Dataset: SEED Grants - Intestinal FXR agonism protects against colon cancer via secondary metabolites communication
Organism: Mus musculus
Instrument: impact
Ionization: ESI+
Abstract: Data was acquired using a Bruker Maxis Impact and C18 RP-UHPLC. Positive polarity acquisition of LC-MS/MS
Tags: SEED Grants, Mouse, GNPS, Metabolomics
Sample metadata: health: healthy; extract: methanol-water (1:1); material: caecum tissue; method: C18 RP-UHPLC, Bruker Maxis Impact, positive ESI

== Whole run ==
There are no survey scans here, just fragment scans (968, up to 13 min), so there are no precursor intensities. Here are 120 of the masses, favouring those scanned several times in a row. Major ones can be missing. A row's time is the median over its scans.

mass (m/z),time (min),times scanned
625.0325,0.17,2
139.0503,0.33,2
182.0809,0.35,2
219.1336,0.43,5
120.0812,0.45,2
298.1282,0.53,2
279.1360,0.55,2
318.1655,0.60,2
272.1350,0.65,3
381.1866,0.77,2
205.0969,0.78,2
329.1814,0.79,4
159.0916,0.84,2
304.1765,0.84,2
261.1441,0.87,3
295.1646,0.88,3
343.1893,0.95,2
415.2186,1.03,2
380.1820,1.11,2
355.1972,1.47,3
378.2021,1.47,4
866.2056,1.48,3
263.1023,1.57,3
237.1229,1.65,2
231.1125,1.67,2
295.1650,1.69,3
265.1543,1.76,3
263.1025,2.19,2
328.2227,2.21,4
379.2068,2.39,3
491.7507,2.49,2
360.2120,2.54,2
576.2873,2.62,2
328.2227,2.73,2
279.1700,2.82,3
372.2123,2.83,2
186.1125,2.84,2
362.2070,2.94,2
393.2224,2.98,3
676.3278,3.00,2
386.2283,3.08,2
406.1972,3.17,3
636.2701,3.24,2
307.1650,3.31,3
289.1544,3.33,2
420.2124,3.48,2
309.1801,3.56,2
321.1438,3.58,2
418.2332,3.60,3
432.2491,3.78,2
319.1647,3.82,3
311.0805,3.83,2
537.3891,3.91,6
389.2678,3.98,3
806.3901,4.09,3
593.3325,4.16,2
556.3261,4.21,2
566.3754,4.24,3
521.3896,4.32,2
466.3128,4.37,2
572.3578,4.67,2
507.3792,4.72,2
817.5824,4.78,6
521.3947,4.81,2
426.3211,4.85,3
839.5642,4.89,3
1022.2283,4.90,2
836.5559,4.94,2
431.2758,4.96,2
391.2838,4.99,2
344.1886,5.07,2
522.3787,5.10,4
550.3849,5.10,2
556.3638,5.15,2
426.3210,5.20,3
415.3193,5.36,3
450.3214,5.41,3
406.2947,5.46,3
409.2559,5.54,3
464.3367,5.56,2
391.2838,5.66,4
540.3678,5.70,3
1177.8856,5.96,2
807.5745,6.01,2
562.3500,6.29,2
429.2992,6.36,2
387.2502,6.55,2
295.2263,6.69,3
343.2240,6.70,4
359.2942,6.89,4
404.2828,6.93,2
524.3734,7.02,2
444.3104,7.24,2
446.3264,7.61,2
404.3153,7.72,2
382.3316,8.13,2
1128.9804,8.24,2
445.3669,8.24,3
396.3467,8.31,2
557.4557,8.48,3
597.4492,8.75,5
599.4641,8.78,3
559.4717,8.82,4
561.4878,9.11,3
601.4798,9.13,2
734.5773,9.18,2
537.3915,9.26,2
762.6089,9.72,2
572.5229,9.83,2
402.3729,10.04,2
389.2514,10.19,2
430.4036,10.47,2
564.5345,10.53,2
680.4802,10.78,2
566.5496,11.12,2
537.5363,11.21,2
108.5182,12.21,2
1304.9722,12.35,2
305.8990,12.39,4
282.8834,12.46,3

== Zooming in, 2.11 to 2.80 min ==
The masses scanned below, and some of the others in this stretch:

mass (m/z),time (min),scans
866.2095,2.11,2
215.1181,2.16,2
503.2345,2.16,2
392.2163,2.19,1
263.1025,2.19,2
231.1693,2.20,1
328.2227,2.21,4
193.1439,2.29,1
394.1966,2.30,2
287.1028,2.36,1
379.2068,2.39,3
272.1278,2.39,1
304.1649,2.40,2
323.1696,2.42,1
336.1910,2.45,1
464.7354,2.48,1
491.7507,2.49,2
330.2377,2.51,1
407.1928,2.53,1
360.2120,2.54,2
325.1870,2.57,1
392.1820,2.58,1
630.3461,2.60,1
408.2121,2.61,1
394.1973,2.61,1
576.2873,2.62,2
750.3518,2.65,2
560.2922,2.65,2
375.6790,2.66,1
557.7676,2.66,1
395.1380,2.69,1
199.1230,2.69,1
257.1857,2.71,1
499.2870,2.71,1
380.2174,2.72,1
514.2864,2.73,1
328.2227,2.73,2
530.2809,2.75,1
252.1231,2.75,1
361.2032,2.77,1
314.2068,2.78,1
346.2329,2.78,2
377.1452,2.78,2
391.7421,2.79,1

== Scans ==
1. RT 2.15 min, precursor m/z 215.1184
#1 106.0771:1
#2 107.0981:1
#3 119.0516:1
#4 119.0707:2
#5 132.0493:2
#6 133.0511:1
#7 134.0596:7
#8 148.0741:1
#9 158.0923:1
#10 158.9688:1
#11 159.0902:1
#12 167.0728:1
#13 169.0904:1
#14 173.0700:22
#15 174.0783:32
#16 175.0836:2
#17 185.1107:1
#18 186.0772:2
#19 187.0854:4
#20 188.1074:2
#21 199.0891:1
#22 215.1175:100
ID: Ion formula probably C13H15N2O+. This scan alone may not settle the call. (p = 0.89).
Peaks: 215.1175 precursor | 188.1074 C12H14NO+ | 174.0783 C10H10N2O+• | 173.0700 C10H9N2O+ | 134.0596 C8H8NO+

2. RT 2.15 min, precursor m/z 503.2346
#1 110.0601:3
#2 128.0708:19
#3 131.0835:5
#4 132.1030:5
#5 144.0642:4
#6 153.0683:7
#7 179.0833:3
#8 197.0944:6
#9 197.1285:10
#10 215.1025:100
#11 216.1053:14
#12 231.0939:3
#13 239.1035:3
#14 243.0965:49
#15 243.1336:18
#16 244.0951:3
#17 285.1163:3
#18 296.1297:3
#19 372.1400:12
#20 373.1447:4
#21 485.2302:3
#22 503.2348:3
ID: Ion C21H35N4O10+, likely [M+H]+ of C21H34N4O10; structure open. (p = 0.89).
Peaks: 503.2348 precursor | 372.1400 C15H22N3O8+ | 243.1336 C11H19N2O4+ | 243.0965 C10H15N2O5+ | 215.1025 C9H15N2O4+ | 197.1285 C10H17N2O2+ | 128.0708 C6H10NO2+

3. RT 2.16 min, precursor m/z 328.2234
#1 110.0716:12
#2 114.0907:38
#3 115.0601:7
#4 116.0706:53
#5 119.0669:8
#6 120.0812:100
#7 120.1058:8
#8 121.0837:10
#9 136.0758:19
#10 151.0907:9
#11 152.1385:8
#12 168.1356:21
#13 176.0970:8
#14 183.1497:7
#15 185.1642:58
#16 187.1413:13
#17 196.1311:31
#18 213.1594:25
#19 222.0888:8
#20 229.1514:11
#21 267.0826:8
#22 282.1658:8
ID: Ion C16H30N3O4+, likely [M+H]+ of C16H29N3O4; structure open. This scan alone may not settle the call. (p = 0.71).
Candidates for C16H29N3O4 [M+H]+, with the chance of each: Ile-Val-Pro, CCC(C)C(N)C(=O)NC(C(=O)N1CCCC1C(=O)O)C(C)C 0.14 | Val-Ile-Pro, CCC(C)C(NC(=O)C(N)C(C)C)C(=O)N1CCCC1C(=O)O 0.12 | Val-Leu-Pro, CC(C)CC(NC(=O)C(N)C(C)C)C(=O)N1CCCC1C(=O)O 0.11 | Leu-Val-Pro, CC(C)CC(N)C(=O)NC(C(=O)N1CCCC1C(=O)O)C(C)C 0.06 | something else 0.57
Peaks: 213.1594 C11H21N2O2+ | 185.1642 C10H21N2O+ | 183.1497 C10H19N2O+ | 136.0758 C8H10NO+ | 120.0812 C8H10N+ | 116.0706 C5H10NO2+ | 114.0907 C6H12NO+ | 110.0716 C5H8N3+

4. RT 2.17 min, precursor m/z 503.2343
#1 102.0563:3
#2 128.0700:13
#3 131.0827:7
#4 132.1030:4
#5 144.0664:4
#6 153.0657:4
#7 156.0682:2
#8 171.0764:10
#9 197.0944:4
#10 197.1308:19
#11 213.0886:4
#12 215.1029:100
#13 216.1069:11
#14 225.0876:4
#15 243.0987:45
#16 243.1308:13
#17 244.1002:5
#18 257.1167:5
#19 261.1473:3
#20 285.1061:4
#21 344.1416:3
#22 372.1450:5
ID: Ion C21H35N4O10+, likely [M+H]+ of C21H34N4O10; structure open. (p = 0.90).
Peaks: 372.1450 C20H22NO6+ | 257.1167 C16H17O3+ | 243.1308 C6H19N4O6+ | 215.1029 C9H15N2O4+ | 171.0764 C7H11N2O3+ | 144.0664 C6H10NO3+ | 128.0700 C6H10NO2+

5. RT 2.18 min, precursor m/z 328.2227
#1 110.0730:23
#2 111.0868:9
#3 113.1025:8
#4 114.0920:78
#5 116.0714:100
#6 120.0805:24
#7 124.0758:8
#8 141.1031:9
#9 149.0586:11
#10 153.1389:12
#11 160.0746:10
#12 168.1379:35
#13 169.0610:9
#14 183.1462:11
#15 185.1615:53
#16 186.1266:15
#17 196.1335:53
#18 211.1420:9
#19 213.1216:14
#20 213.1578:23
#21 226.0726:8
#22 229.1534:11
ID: Ion C16H30N3O4+, likely [M+H]+ of C16H29N3O4; structure open. (p = 0.76).
Candidates for C16H29N3O4 [M+H]+, with the chance of each: Ile-Val-Pro, CCC(C)C(N)C(=O)NC(C(=O)N1CCCC1C(=O)O)C(C)C 0.17 | Val-Ile-Pro, CCC(C)C(NC(=O)C(N)C(C)C)C(=O)N1CCCC1C(=O)O 0.14 | Val-Leu-Pro, CC(C)CC(NC(=O)C(N)C(C)C)C(=O)N1CCCC1C(=O)O 0.13 | Leu-Val-Pro, CC(C)CC(N)C(=O)NC(C(=O)N1CCCC1C(=O)O)C(C)C 0.07 | something else 0.49
Peaks: 196.1335 C11H18NO2+ | 169.0610 C7H9N2O3+ | 168.1379 C10H18NO+ | 153.1389 C9H17N2+ | 149.0586 C7H7N3O+• | 141.1031 C7H13N2O+ | 124.0758 C7H10NO+ | 120.0805 C8H10N+ | 116.0714 C5H10NO2+ | 114.0920 C6H12NO+

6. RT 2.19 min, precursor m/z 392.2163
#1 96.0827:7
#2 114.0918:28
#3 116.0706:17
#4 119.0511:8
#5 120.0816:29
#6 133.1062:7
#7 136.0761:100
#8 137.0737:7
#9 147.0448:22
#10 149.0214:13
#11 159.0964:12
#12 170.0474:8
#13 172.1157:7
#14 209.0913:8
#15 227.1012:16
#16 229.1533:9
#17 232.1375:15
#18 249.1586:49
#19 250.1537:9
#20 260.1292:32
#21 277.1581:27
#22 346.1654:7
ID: Ion C20H30N3O5+, likely [M+H]+ of C20H29N3O5; structure open. This scan alone may not settle the call. (p = 0.71).
Candidates for C20H29N3O5 [M+H]+, with the chance of each: Leu-Tyr-Pro, CC(C)CC(N)C(=O)NC(Cc1ccc(O)cc1)C(=O)N1CCCC1C(=O)O 0.05 | Ile-Tyr-Pro, CCC(C)C(N)C(=O)NC(Cc1ccc(O)cc1)C(=O)N1CCCC1C(=O)O 0.03 | Tyr-Ile-Pro, CCC(C)C(NC(=O)C(N)Cc1ccc(O)cc1)C(=O)N1CCCC1C(=O)O 0.03 | Tyr-Leu-Pro, CC(C)CC(NC(=O)C(N)Cc1ccc(O)cc1)C(=O)N1CCCC1C(=O)O 0.03 | something else 0.86
Peaks: 346.1654 C19H24NO5+ | 277.1581 C18H19N3+• | 260.1292 C15H18NO3+ | 209.0913 C10H13N2O3+ | 147.0448 C9H7O2+ | 136.0761 C8H10NO+ | 120.0816 C8H10N+ | 116.0706 C5H10NO2+ | 114.0918 C6H12NO+

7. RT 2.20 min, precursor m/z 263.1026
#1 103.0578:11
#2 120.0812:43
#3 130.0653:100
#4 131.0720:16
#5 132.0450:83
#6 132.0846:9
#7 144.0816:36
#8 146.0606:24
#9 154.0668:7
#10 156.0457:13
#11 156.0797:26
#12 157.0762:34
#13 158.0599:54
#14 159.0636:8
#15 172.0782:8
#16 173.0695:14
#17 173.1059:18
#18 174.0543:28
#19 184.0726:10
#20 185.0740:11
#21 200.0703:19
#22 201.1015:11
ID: Candidate ion formulas, none certain: C13H15N2O4+, score 0.80. The first would be C13H14N2O4 as [M+H]+. If C13H15N2O4+: assigned product ions: 201.1015 C12H13N2O+, 200.0703 C12H10NO2+, 174.0543 C10H8NO2+, 158.0599 C10H8NO+, 157.0762 C10H9N2+, 146.0606 C9H8NO+, 144.0816 C10H10N+, 132.0450 C8H6NO+, 130.0653 C9H8N+, 120.0812 C8H10N+. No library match.

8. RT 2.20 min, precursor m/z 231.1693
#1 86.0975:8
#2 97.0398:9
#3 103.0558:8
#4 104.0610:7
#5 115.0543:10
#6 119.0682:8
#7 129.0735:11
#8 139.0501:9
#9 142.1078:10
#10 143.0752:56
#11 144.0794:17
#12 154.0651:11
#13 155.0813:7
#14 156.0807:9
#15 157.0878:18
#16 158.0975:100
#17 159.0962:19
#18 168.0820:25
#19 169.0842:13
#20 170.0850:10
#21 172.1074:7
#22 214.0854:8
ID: Small ions: 172.1074 C7H14N3O2+. Formula: undetermined. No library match.

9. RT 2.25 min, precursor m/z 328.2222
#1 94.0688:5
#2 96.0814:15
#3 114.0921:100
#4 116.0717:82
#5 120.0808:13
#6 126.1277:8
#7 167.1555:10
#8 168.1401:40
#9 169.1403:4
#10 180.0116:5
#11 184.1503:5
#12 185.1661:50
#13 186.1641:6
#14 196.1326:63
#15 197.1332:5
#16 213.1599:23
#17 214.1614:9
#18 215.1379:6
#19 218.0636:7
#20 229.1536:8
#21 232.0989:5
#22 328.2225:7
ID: Composition C16H30N3O4+; not identified further. This scan alone may not settle the call. (p = 0.94).
Candidates for C16H29N3O4 [M+H]+, with the chance of each: Ile-Val-Pro, CCC(C)C(N)C(=O)NC(C(=O)N1CCCC1C(=O)O)C(C)C 0.17 | Leu-Val-Pro, CC(C)CC(N)C(=O)NC(C(=O)N1CCCC1C(=O)O)C(C)C 0.11 | Val-Ile-Pro, CCC(C)C(NC(=O)C(N)C(C)C)C(=O)N1CCCC1C(=O)O 0.09 | Val-Leu-Pro, CC(C)CC(NC(=O)C(N)C(C)C)C(=O)N1CCCC1C(=O)O 0.09 | something else 0.54
Peaks: 328.2225 precursor | 213.1599 C11H21N2O2+ | 196.1326 C11H18NO2+ | 126.1277 C8H16N+ | 120.0808 C8H10N+ | 114.0921 C6H12NO+ | 96.0814 C6H10N+

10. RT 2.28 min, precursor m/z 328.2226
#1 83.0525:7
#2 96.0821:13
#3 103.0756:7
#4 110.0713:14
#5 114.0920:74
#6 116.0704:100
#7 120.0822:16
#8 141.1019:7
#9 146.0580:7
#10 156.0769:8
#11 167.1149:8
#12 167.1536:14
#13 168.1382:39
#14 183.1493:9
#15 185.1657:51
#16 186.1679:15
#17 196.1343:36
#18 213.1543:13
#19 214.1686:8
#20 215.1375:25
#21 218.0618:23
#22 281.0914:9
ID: Ion C16H30N3O4+, likely [M+H]+ of C16H29N3O4; structure open. (p = 0.75).
Candidates for C16H29N3O4 [M+H]+, with the chance of each: Ile-Val-Pro, CCC(C)C(N)C(=O)NC(C(=O)N1CCCC1C(=O)O)C(C)C 0.21 | Leu-Val-Pro, CC(C)CC(N)C(=O)NC(C(=O)N1CCCC1C(=O)O)C(C)C 0.14 | Val-Ile-Pro, CCC(C)C(NC(=O)C(N)C(C)C)C(=O)N1CCCC1C(=O)O 0.11 | Val-Leu-Pro, CC(C)CC(NC(=O)C(N)C(C)C)C(=O)N1CCCC1C(=O)O 0.11 | something else 0.43
Peaks: 185.1657 C10H21N2O+ | 183.1493 C10H19N2O+ | 168.1382 C10H18NO+ | 167.1536 C10H19N2+ | 156.0769 C6H10N3O2+ | 141.1019 C7H13N2O+ | 116.0704 C5H10NO2+ | 114.0920 C6H12NO+ | 110.0713 C5H8N3+ | 103.0756 C5H11O2+

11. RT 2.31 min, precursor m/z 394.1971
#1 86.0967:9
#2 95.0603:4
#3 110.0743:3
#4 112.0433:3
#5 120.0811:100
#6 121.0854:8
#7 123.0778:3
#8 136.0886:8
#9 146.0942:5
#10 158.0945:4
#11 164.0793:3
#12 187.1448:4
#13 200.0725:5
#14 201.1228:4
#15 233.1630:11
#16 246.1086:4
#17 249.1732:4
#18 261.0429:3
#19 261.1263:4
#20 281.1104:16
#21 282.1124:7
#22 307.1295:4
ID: Ion C19H28N3O6+, likely [M+H]+ of C19H27N3O6; structure open. This scan alone may not settle the call. (p = 0.72).
Candidates for C19H27N3O6 [M+H]+, with the chance of each: Leu-Phe-Asp, CC(C)CC(N)C(=O)NC(Cc1ccccc1)C(=O)NC(CC(=O)O)C(=O)O 0.12 | Phe-Leu-Asp, CC(C)CC(NC(=O)C(N)Cc1ccccc1)C(=O)NC(CC(=O)O)C(=O)O 0.09 | Phe-Ile-Asp, CCC(C)C(NC(=O)C(N)Cc1ccccc1)C(=O)NC(CC(=O)O)C(=O)O 0.09 | Phe-Asp-Leu, CC(C)CC(NC(=O)C(CC(=O)O)NC(=O)C(N)Cc1ccccc1)C(=O)O 0.06 | Phe-Asp-Ile, CCC(C)C(NC(=O)C(CC(=O)O)NC(=O)C(N)Cc1ccccc1)C(=O)O 0.05 | something else 0.59
Peaks: 246.1086 C9H16N3O5+ | 187.1448 C9H19N2O2+ | 120.0811 C8H10N+ | 95.0603 C5H7N2+ | 86.0967 C5H12N+

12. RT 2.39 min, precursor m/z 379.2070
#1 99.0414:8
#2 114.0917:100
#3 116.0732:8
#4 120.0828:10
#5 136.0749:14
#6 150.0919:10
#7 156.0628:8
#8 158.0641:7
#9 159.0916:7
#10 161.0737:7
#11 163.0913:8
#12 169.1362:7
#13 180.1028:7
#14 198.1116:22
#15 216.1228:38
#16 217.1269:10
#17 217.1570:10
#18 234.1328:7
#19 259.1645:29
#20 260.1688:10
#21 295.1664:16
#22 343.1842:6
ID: Small ions: 159.0916 C10H11N2+, 150.0919 C9H12NO+, 114.0917 C6H12NO+. Formula: undetermined. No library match.

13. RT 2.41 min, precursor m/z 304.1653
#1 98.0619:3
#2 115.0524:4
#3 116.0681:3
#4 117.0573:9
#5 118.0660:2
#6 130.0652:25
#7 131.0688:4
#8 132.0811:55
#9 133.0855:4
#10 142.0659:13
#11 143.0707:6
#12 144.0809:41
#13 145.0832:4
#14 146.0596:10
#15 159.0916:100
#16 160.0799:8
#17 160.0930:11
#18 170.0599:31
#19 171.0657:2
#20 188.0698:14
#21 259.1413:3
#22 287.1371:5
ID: Tentatively tryptophylvaline, CC(C)C(NC(=O)C(N)Cc1c[nH]c2ccccc12)C(=O)O or a related isomer (C16H21N3O3, [M+H]+). (p = 0.51).
Peaks: 188.0698 C11H10NO2+ | 170.0599 C11H8NO+ | 159.0916 C10H11N2+ | 146.0596 C9H8NO+ | 144.0809 C10H10N+ | 142.0659 C10H8N+ | 132.0811 C9H10N+ | 130.0652 C9H8N+

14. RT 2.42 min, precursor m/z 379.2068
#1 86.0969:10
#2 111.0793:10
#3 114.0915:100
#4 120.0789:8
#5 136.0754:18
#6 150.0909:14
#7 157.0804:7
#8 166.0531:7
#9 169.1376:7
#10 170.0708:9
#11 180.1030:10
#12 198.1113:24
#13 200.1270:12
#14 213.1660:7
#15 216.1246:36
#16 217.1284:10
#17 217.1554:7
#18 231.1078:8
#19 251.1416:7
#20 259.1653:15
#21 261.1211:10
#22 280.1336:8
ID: Small ions: 170.0708 C10H8N3+, 114.0915 C6H12NO+, 86.0969 C5H12N+. Formula: undetermined. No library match.

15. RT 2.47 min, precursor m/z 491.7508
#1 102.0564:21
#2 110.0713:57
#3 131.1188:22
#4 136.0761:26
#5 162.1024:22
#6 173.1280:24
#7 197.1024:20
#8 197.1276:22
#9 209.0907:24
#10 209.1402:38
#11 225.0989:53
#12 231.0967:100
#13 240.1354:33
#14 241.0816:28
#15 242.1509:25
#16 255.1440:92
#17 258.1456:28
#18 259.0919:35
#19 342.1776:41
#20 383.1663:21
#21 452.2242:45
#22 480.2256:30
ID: Small ions: 162.1024 C9H12N3+, 136.0761 C8H10NO+, 110.0713 C5H8N3+. Formula: undetermined. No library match.

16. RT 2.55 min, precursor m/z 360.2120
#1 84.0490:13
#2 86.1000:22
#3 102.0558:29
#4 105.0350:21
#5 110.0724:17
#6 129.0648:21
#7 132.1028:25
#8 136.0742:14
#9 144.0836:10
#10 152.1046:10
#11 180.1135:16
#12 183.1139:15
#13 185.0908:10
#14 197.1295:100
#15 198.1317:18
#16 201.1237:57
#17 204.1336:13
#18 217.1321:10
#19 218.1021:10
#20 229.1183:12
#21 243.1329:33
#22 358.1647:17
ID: Ion formula probably C16H30N3O6+.

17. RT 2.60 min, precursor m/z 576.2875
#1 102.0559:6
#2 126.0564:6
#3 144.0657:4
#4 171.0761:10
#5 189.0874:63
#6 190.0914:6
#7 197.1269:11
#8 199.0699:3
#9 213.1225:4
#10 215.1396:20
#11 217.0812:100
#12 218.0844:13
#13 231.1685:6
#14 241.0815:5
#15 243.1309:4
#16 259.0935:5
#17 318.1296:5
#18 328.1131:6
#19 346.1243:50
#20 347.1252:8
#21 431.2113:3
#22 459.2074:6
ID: Ion C24H42N5O11+, likely [M+H]+ of C24H41N5O11; structure open. (p = 0.97).
Peaks: 459.2074 C19H31N4O9+ | 346.1243 C13H20N3O8+ | 328.1131 C13H18N3O7+ | 318.1296 C12H20N3O7+ | 259.0935 C10H15N2O6+ | 241.0815 C10H13N2O5+ | 217.0812 C8H13N2O5+ | 215.1396 C10H19N2O3+ | 197.1269 C8H15N5O+• | 189.0874 C7H13N2O4+ | 171.0761 C7H11N2O3+ | 102.0559 C4H8NO2+

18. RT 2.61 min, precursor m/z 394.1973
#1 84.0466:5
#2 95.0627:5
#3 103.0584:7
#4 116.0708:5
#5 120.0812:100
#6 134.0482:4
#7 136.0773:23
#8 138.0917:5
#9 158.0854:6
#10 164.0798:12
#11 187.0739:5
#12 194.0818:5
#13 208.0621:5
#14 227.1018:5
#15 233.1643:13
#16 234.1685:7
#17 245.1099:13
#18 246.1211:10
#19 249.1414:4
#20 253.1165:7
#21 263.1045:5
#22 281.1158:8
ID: Ion formula probably C19H28N3O6+. (p = 0.52).
Candidates for C19H27N3O6 [M+H]+, with the chance of each: Leu-Phe-Asp, CC(C)CC(N)C(=O)NC(Cc1ccccc1)C(=O)NC(CC(=O)O)C(=O)O 0.23 | Phe-Leu-Asp, CC(C)CC(NC(=O)C(N)Cc1ccccc1)C(=O)NC(CC(=O)O)C(=O)O 0.06 | Ile-Phe-Asp, CCC(C)C(N)C(=O)NC(Cc1ccccc1)C(=O)NC(CC(=O)O)C(=O)O 0.05 | Phe-Ile-Asp, CCC(C)C(NC(=O)C(N)Cc1ccccc1)C(=O)NC(CC(=O)O)C(=O)O 0.04 | something else 0.62
Peaks: 233.1643 C14H21N2O+ | 227.1018 C10H15N2O4+ | 194.0818 C10H12NO3+ | 138.0917 C8H12NO+ | 120.0812 C8H10N+ | 116.0708 C5H10NO2+

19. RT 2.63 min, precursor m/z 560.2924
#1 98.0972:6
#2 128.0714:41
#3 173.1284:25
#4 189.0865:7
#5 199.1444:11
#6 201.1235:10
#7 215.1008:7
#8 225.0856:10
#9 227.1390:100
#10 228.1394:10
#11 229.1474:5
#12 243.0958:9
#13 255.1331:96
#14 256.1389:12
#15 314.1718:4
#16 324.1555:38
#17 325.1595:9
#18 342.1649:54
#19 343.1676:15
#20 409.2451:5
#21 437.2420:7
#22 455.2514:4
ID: Ion C24H42N5O10+, likely [M+H]+ of C24H41N5O10; structure open. (p = 0.81).
Peaks: 409.2451 C20H33N4O5+ | 342.1649 C15H24N3O6+ | 324.1555 C15H22N3O5+ | 314.1718 C14H24N3O5+ | 255.1331 C12H19N2O4+ | 227.1390 C11H19N2O3+ | 225.0856 C8H11N5O3+• | 201.1235 C9H17N2O3+ | 199.1444 C10H19N2O2+ | 189.0865 C7H13N2O4+ | 173.1284 C8H17N2O2+ | 128.0714 C6H10NO2+ | 98.0972 C6H12N+

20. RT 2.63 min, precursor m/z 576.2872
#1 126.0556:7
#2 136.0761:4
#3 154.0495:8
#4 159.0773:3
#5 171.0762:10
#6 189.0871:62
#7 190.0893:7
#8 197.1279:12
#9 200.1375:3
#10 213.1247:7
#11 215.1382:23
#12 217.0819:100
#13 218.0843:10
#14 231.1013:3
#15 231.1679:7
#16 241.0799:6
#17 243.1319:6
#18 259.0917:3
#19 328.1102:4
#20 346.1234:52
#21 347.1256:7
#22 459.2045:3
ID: Ion C24H42N5O11+, likely [M+H]+ of C24H41N5O11; structure open. (p = 0.97). Likely class: Carboxylic acids and derivatives.
Peaks: 346.1234 C13H20N3O8+ | 328.1102 C8H18N5O9+ | 217.0819 C8H13N2O5+ | 215.1382 C10H19N2O3+ | 197.1279 C10H17N2O2+ | 189.0871 C7H13N2O4+ | 171.0762 C7H11N2O3+ | 154.0495 C7H8NO3+ | 126.0556 C6H8NO2+

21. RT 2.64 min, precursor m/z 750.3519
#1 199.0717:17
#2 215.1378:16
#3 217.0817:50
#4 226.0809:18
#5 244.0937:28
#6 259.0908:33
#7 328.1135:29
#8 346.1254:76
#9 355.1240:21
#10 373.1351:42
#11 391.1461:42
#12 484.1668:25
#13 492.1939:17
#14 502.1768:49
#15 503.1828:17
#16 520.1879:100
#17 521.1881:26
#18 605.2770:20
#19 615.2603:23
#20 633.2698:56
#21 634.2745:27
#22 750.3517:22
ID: C40H45FN9O5+ fits the precursor's mass; [M+H]+ of C40H44FN9O5. Structure not assigned.
Peaks: 750.3517 precursor | 521.1881 C32H26FN2O4+ | 346.1254 C14H16N7O4+ | 217.0817 C8H13N2O5+

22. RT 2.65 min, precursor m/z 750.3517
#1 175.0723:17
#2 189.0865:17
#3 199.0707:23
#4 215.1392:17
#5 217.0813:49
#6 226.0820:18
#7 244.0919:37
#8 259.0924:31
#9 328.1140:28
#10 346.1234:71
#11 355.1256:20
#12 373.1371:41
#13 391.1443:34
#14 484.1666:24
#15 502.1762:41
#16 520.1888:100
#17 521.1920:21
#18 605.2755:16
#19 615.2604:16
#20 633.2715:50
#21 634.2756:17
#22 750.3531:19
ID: Formula: undetermined. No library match.

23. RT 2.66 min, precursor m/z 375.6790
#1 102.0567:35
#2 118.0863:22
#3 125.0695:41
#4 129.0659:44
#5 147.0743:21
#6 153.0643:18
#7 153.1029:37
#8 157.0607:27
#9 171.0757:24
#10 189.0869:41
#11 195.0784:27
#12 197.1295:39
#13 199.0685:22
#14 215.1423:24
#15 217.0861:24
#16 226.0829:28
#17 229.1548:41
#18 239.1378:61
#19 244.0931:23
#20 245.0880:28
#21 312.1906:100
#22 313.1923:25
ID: Small ions: 171.0757 C7H11N2O3+, 157.0607 C6H9N2O3+, 153.1029 C8H13N2O+, 129.0659 C5H9N2O2+, 118.0863 C5H12NO2+. Formula: undetermined. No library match.

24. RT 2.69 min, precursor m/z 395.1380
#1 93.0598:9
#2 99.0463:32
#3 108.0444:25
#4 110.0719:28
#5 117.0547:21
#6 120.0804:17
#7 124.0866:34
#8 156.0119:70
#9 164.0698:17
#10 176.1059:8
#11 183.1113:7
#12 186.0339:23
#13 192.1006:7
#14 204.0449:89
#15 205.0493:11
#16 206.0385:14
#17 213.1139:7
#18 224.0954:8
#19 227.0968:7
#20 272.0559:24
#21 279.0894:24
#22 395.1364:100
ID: Ion C17H23N4O5S+, likely [M+H]+ of C17H22N4O5S; structure open. (p = 0.91). Likely class: Benzene and substituted derivatives.
Candidates for C17H22N4O5S [M+H]+, with the chance of each: Cc1cc(C)nc(NS(=O)(=O)c2ccc(NC3CC(O)C(CO)O3)cc2)n1 (in silico) 0.17 | something else 0.83
Peaks: 395.1364 precursor | 272.0559 C14H10NO5+ | 227.0968 C9H15N4OS+ | 224.0954 C8H18NO4S+ | 213.1139 C12H13N4+ | 206.0385 C9H8N3OS+ | 164.0698 C9H10NO2+ | 156.0119 C6H6NO2S+ | 124.0866 C6H10N3+ | 120.0804 C8H10N+ | 117.0547 C5H9O3+ | 110.0719 C5H8N3+ | 108.0444 C6H6NO+

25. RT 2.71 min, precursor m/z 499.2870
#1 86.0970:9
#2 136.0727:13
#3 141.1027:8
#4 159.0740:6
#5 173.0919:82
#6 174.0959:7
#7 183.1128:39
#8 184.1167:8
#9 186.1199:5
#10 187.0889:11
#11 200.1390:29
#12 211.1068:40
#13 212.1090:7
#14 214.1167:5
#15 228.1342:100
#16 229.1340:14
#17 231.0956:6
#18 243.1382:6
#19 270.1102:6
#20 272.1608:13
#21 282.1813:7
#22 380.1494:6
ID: Ion formula probably C22H39N6O7+. (p = 0.52).
Candidates for C22H38N6O7 [M+H]+, with the chance of each: CC(NC(=O)C(NC(=O)CNC(=O)C(N)C(C)C)C(C)C)C(=O)N1CCCC1C(=O)NCC(=O)O 0.21 | CCC(C)C1NC(=O)C(CCCN)NC(=O)C2CC(O)CN2C(=O)CNC(=O)C(C(C)O)NC1=O (in silico) 0.03 | something else 0.76
Peaks: 282.1813 C14H24N3O3+ | 272.1608 C12H22N3O4+ | 243.1382 C16H19O2+ | 229.1340 C14H17N2O+ | 228.1342 C10H18N3O3+ | 200.1390 C9H18N3O2+ | 183.1128 C9H15N2O2+ | 173.0919 C7H13N2O3+ | 141.1027 C7H13N2O+ | 86.0970 C5H12N+

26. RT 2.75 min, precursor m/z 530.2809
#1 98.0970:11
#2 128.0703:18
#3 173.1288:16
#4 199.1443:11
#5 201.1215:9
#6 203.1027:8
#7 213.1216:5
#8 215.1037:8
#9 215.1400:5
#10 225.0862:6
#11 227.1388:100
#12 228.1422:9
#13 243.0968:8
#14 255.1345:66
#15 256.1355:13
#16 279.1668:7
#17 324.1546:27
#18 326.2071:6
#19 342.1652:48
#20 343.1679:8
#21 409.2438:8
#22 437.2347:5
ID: Small ions: 173.1288 C8H17N2O2+, 98.0970 C6H12N+. Formula: undetermined. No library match.

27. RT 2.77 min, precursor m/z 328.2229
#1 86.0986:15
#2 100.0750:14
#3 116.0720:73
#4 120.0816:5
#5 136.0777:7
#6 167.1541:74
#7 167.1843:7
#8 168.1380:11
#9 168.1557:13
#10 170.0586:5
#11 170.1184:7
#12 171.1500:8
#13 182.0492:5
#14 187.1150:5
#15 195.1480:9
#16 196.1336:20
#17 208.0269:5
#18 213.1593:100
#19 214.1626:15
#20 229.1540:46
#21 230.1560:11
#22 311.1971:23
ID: Ion C16H30N3O4+, likely [M+H]+ of C16H29N3O4; structure open. (p = 0.96).
Candidates for C16H29N3O4 [M+H]+, with the chance of each: Val-Leu-Pro, CC(C)CC(NC(=O)C(N)C(C)C)C(=O)N1CCCC1C(=O)O 0.06 | Val-Ile-Pro, CCC(C)C(NC(=O)C(N)C(C)C)C(=O)N1CCCC1C(=O)O 0.04 | something else 0.90
Peaks: 311.1971 C16H27N2O4+ | 229.1540 C11H21N2O3+ | 213.1593 C11H21N2O2+ | 196.1336 C11H18NO2+ | 171.1500 C9H19N2O+ | 170.1184 C9H16NO2+ | 168.1380 C10H18NO+ | 167.1541 C10H19N2+ | 120.0816 C8H10N+ | 100.0750 C5H10NO+

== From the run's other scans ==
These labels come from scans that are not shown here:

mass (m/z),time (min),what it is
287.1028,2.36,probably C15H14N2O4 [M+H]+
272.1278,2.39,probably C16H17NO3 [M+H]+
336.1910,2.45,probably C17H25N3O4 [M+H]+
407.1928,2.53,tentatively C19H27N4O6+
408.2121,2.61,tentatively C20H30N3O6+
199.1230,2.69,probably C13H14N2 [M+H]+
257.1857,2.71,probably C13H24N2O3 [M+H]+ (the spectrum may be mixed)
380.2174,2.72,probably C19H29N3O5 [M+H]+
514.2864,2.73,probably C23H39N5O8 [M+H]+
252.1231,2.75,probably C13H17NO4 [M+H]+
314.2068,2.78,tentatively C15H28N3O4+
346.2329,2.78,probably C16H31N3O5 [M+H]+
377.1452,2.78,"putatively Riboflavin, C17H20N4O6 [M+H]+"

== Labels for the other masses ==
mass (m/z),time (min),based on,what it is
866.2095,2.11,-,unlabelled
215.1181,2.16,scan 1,tentatively C13H15N2O+
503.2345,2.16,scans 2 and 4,probably C21H34N4O10 [M+H]+
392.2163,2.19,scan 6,probably C20H29N3O5 [M+H]+
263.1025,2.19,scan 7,unlabelled
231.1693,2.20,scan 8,unlabelled
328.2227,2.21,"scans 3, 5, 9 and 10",probably C16H29N3O4 [M+H]+
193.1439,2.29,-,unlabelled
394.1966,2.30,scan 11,probably C19H27N3O6 [M+H]+
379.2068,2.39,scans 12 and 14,unlabelled
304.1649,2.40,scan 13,"tentatively tryptophylvaline or an isomer, C16H21N3O3 [M+H]+"
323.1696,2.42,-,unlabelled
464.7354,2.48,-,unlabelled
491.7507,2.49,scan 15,unlabelled
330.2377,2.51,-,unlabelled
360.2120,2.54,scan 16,tentatively C16H30N3O6+
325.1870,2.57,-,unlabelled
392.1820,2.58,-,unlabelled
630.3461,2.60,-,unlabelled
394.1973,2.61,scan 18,tentatively C19H28N3O6+
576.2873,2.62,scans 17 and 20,probably C24H41N5O11 [M+H]+
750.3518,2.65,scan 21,probably C40H44FN9O5 [M+H]+
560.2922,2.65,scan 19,probably C24H41N5O10 [M+H]+
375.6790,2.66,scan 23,unlabelled
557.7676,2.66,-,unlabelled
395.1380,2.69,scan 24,probably C17H22N4O5S [M+H]+
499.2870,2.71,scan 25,tentatively C22H39N6O7+
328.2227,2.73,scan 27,probably C16H29N3O4 [M+H]+
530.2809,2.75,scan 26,unlabelled
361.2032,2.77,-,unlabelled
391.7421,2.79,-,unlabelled